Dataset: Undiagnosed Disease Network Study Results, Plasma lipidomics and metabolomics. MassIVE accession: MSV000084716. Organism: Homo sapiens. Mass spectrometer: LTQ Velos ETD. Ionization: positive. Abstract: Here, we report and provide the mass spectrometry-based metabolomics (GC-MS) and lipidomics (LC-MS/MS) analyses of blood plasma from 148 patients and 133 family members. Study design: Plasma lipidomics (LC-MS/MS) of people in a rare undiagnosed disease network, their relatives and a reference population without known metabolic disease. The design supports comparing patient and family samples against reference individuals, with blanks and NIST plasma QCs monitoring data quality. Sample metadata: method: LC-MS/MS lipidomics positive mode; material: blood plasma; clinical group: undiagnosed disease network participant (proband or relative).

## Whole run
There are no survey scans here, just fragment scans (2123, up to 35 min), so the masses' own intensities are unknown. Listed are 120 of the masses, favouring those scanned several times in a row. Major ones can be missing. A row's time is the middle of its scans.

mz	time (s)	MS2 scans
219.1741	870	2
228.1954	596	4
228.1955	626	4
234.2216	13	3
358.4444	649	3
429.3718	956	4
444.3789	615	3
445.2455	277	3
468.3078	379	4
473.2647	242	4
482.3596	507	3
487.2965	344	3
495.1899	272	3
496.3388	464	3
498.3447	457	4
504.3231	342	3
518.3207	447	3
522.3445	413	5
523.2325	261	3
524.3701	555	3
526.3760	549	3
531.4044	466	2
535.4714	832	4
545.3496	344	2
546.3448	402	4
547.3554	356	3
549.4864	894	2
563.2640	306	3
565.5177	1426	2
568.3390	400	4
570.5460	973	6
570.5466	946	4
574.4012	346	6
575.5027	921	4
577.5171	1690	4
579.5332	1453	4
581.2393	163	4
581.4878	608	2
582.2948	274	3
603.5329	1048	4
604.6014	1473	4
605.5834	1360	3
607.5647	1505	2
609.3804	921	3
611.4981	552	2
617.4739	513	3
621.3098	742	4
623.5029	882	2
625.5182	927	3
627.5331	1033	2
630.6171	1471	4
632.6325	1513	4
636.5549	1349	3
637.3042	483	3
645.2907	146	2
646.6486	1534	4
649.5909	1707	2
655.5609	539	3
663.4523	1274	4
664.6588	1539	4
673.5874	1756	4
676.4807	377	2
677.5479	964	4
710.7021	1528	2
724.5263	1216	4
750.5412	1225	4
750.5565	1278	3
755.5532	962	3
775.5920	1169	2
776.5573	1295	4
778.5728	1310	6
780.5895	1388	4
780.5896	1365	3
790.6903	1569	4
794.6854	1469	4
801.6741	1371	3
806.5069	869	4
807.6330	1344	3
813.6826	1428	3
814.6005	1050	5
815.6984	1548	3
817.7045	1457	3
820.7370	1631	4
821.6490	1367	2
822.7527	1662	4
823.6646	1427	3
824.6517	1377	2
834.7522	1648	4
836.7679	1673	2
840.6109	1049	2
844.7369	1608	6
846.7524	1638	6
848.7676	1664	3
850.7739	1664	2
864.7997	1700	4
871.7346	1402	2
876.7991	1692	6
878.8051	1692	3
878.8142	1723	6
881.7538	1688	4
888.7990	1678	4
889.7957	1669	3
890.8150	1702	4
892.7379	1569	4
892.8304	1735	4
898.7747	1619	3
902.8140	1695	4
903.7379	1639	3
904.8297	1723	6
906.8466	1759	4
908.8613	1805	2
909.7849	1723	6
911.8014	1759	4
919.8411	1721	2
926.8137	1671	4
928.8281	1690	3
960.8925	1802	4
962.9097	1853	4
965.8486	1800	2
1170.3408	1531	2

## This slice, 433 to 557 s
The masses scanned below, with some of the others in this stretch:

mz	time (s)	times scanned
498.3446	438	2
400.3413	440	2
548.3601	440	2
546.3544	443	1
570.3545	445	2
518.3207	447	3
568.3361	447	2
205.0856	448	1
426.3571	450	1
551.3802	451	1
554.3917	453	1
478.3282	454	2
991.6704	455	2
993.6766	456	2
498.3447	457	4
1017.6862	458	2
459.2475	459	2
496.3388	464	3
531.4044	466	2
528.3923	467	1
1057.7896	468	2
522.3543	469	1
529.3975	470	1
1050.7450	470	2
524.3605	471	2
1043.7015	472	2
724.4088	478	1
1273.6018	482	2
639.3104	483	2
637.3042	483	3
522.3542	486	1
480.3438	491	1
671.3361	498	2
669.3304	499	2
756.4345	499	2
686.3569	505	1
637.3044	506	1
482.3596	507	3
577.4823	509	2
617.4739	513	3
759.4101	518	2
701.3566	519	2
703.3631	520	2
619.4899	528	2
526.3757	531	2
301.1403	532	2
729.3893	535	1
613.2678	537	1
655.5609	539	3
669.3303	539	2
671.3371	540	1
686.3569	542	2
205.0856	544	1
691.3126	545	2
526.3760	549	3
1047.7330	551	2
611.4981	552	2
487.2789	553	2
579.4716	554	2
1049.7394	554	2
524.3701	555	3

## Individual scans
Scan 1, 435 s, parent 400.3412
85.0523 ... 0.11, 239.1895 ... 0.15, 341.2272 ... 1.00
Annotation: The ion is C23H46NO4+. Much of the strong signal is not assigned to this ion.

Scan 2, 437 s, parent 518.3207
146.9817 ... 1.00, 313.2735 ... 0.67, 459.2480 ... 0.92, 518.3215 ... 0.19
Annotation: A weak lead: LPC 16:0, C24H50NO7P, [M+Na]+.
Fragment ions:
- m/z 518.3215 precursor
- m/z 459.2480 C21H41NaO7P+ (C3H9N lost)
- m/z 313.2735 C19H37O3+
- m/z 146.9817 C2H5NaO4P+

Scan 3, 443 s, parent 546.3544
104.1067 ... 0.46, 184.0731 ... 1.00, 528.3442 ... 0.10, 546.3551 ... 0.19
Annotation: Lipid: LPC 20:3 (C28H52NO7P, [M+H]+).
Fragment ions:
- m/z 546.3551 precursor
- m/z 528.3442 C28H51NO6P+ (H2O lost)
- m/z 184.0731 C5H15NO4P+
- m/z 104.1067 C5H14NO+

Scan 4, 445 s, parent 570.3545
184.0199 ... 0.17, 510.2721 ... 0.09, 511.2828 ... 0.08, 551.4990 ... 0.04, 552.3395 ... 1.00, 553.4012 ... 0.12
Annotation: The ion is C30H53NO7P+. A better scan would help confirm this.

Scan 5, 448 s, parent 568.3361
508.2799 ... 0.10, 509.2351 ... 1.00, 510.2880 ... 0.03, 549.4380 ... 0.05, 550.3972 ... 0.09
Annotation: Appears at about the same time as scan 3, and together they fit one molecule, C28H52NO7P, as [M+H]+ there and [M+Na]+ here. So this ion is probably C28H52NNaO7P+.

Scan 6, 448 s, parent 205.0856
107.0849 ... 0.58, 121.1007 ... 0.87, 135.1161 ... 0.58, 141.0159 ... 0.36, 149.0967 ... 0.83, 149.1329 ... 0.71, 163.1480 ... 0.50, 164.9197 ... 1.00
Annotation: Best ion formula, uncertain: C12H13O3+. A better scan would help confirm this.

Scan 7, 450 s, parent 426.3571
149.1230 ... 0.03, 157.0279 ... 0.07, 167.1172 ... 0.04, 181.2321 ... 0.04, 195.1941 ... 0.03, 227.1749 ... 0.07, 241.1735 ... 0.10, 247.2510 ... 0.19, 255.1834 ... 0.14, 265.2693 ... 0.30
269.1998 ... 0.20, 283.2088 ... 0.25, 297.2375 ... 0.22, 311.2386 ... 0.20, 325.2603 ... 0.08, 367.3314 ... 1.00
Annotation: Best ion formula, uncertain: C25H48NO4+. A better scan would help confirm this. Much of the strong signal is not assigned to this ion.

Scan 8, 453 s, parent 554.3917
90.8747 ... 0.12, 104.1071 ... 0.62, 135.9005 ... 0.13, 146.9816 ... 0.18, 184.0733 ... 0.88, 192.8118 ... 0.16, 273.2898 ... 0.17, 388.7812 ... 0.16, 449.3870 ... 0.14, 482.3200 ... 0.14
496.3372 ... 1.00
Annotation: Best ion formula, uncertain: C26H57N3O7P+. A better scan would help confirm this.

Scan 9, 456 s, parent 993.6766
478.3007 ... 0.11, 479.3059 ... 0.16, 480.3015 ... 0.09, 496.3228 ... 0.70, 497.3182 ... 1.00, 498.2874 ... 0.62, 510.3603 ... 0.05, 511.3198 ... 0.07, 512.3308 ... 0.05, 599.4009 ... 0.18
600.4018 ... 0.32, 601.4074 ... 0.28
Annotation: Best ion formula, uncertain: C48H101N2O14P2+. The selected precursor is its M+2 isotope peak.

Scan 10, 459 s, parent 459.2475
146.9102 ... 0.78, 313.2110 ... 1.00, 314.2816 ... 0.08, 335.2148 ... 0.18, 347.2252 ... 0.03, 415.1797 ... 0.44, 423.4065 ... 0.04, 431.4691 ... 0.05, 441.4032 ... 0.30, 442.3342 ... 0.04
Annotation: Best ion formula, uncertain: C21H41NaO7P+. A better scan would help confirm this.

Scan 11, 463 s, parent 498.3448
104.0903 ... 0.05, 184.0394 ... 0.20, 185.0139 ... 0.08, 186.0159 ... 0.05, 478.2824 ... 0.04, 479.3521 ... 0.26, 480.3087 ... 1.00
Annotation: Best ion formula, uncertain: C24H51NO7P+. The selected precursor is its M+2 isotope peak.

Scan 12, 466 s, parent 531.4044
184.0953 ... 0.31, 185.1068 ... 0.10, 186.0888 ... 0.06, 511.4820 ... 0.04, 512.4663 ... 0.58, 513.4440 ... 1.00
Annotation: Best ion formula, uncertain: C33H55O5+. A better scan would help confirm this. Much of the strong signal is not assigned to this ion.

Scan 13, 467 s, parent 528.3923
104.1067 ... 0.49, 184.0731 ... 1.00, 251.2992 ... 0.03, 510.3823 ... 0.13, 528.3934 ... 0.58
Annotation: Precursor loses H2O to 510.3823. Small ions: 104.1067 C5H14NO+. Commonly read as 104.1067 (choline), though other structures fit.

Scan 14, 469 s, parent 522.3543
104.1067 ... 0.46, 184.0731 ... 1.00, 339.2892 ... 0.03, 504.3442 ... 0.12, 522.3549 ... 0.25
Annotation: [M+H]+ of LPC 18:1, C26H52NO7P (rule-based lipid annotation).
Fragment ions:
- m/z 522.3549 precursor
- m/z 504.3442 C26H51NO6P+ (H2O lost)
- m/z 184.0731 C5H15NO4P+
- m/z 104.1067 C5H14NO+

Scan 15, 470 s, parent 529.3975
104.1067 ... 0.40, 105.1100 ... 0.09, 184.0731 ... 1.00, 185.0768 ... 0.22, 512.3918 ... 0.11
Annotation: Ranked ion formulas (unconfirmed): C25H58N2O7P+ 0.13. Small ions: 104.1067 C5H14NO+. Commonly read as 104.1067 (choline), though other structures fit.

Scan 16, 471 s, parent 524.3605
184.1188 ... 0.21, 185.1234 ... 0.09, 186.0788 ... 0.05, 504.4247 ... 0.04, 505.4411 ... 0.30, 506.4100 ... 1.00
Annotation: The ion is C26H53NO7P+. The selected precursor is its M+2 isotope peak.

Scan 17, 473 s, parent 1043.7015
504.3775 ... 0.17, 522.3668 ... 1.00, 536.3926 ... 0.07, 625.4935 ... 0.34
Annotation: Appears at about the same time as scan 14, and the two masses fit one molecule, C26H52NO7P, as [M+H]+ there and [2M+H]+ here. The ion is then C52H105N2O14P2+.

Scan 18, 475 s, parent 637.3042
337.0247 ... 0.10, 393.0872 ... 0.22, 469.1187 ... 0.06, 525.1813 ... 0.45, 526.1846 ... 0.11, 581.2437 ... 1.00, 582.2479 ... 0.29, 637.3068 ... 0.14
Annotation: Best ion formula, uncertain: C33H51O8P2+.
Chance of each structure for C33H50O8P2 [M+H]+:
- CC(C)(C)c1ccc(OP2(=O)OCC3(CO2)COP(=O)(Oc2ccc(C(C)(C)C)cc2C(C)(C)C)OC3)c(C(C)(C)C)c1: 47%
- not listed: 53%
Fragment ions:
- m/z 637.3068 precursor
- m/z 581.2437 C29H43O8P2+ (C4H8 lost)
- m/z 525.1813 C25H35O8P2+ (C8H16 lost)
- m/z 469.1187 C21H27O8P2+ (C12H24 lost)
- m/z 393.0872 C15H23O8P2+

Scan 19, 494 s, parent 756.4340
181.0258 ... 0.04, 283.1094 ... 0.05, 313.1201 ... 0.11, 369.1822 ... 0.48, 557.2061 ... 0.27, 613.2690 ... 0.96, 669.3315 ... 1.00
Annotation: Ranked ion formulas (unconfirmed): C33H67NNaO16+ 0.17.

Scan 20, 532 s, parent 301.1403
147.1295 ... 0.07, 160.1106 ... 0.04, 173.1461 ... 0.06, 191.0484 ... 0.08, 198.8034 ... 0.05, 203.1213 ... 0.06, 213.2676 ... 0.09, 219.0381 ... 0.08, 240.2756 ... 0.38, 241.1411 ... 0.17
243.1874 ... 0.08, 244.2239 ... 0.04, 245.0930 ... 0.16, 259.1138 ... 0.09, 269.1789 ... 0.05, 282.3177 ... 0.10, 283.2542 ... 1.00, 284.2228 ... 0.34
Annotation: The ion is C16H22NaO4+. A better scan would help confirm this. Much of the strong signal is not assigned to this ion.

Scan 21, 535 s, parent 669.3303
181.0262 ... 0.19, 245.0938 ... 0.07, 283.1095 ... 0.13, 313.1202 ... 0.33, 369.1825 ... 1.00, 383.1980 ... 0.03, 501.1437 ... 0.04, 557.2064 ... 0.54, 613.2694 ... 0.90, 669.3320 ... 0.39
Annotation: Ranked ion formulas (unconfirmed): C34H55O9P2+ 0.25. Precursor loses C4H8 to 613.2694.

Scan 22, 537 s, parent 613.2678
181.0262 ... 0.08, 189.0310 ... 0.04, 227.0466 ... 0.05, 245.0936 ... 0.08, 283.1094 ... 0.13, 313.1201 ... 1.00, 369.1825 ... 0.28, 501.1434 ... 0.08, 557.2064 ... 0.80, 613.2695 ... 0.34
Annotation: Ranked ion formulas (unconfirmed): C30H47O9P2+ 0.25. Precursor loses C4H8 to 557.2064.

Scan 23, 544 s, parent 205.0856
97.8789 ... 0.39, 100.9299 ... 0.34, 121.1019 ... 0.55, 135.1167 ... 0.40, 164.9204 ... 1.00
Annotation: The ion is C12H13O3+. A better scan would help confirm this.

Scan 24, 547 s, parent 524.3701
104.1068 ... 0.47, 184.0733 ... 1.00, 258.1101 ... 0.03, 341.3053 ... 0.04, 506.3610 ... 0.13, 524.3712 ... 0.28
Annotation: lysophosphatidylcholine; LPC 18:0; C26H54NO7P; [M+H]+.
Fragment ions:
- m/z 524.3712 precursor
- m/z 506.3610 C26H53NO6P+ (H2O lost)
- m/z 184.0733 C5H15NO4P+
- m/z 104.1068 C5H14NO+

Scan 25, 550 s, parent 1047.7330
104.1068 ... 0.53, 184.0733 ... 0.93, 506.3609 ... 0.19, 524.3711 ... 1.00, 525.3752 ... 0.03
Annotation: Appears at about the same time as scan 24, and together they fit one molecule, C26H54NO7P, as [M+H]+ there and [2M+H]+ here. That would make the ion C52H109N2O14P2+.
Fragment ions:
- m/z 184.0733 C5H15NO4P+
- m/z 104.1068 C5H14NO+

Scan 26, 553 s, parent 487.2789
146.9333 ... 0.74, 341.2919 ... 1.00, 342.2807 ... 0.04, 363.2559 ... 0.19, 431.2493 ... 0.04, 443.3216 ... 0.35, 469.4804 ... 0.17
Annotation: Best ion formula, uncertain: C23H45NaO7P+. A better scan would help confirm this.

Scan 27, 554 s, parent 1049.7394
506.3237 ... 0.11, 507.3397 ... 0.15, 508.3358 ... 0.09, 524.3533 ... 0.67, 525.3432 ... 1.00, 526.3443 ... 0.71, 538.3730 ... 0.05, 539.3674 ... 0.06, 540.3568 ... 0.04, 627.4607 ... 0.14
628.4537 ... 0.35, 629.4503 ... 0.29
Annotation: The ion is C52H109N2O14P2+. The selected precursor is its M+2 isotope peak.

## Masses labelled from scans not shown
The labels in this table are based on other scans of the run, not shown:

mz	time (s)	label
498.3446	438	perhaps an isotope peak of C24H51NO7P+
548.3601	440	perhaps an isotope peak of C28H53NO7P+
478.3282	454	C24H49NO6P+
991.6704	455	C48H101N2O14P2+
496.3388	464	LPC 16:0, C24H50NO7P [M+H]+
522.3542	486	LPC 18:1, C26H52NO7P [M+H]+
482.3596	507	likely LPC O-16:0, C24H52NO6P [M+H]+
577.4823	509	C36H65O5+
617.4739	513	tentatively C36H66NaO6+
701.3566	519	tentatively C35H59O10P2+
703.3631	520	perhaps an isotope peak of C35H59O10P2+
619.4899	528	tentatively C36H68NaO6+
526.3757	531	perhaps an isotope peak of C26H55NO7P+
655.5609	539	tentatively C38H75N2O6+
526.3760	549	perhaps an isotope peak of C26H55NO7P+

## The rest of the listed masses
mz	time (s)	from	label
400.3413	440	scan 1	probably C23H46NO4+ (the spectrum may be mixed)
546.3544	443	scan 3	LPC 20:3, C28H52NO7P [M+H]+
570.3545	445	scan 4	probably C30H53NO7P+
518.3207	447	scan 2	tentatively LPC 16:0, C24H50NO7P [M+Na]+
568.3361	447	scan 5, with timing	probably [M+Na]+ of the molecule that gives 546.3544 (LPC 20:3)
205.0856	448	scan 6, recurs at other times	tentatively C12H13O3+ (perhaps background, or a peak's tail)
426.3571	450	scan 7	tentatively C25H48NO4+ (the spectrum may be mixed)
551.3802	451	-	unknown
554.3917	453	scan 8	tentatively C26H57N3O7P+
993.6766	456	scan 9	perhaps an isotope peak of C48H101N2O14P2+
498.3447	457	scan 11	perhaps an isotope peak of C24H51NO7P+
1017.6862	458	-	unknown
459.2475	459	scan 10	tentatively C21H41NaO7P+
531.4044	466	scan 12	tentatively C33H55O5+ (the spectrum may be mixed)
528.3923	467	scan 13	unknown
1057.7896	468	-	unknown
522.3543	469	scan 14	LPC 18:1, C26H52NO7P [M+H]+
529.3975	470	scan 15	unknown
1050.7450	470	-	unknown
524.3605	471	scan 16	perhaps an isotope peak of C26H53NO7P+
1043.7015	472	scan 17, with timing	probably [2M+H]+ of the molecule that gives 522.3543 (LPC 18:1)
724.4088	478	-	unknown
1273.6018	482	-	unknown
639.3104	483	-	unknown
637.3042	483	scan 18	tentatively C33H51O8P2+
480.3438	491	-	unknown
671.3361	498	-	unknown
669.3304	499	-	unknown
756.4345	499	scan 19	unknown
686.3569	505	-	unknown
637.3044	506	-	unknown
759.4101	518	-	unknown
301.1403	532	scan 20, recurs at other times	probably C16H22NaO4+ (the spectrum may be mixed) (perhaps background, or a peak's tail)
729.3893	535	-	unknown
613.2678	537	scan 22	unknown
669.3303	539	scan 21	unknown
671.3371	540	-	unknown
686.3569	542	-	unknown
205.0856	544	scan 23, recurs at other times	probably C12H13O3+ (perhaps background, or a peak's tail)
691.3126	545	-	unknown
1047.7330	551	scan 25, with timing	probably [2M+H]+ of the molecule that gives 524.3701 (LPC 18:0)
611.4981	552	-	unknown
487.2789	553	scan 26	tentatively C23H45NaO7P+
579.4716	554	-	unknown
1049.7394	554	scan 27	perhaps an isotope peak of C52H109N2O14P2+
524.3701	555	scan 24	LPC 18:0, C26H54NO7P [M+H]+

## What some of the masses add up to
- At 443 s, 2 masses probably come from one molecule, LPC 20:3 (C28H52NO7P): 546.3544 [M+H]+ and 568.3361 [M+Na]+.
- At 469 s, 2 masses probably come from one molecule, LPC 18:1 (C26H52NO7P): 522.3543 [M+H]+ and 1043.7015 [2M+H]+.
- At 555 s, 2 masses probably come from one molecule, LPC 18:0 (C26H54NO7P): 524.3701 [M+H]+ and 1047.7330 [2M+H]+.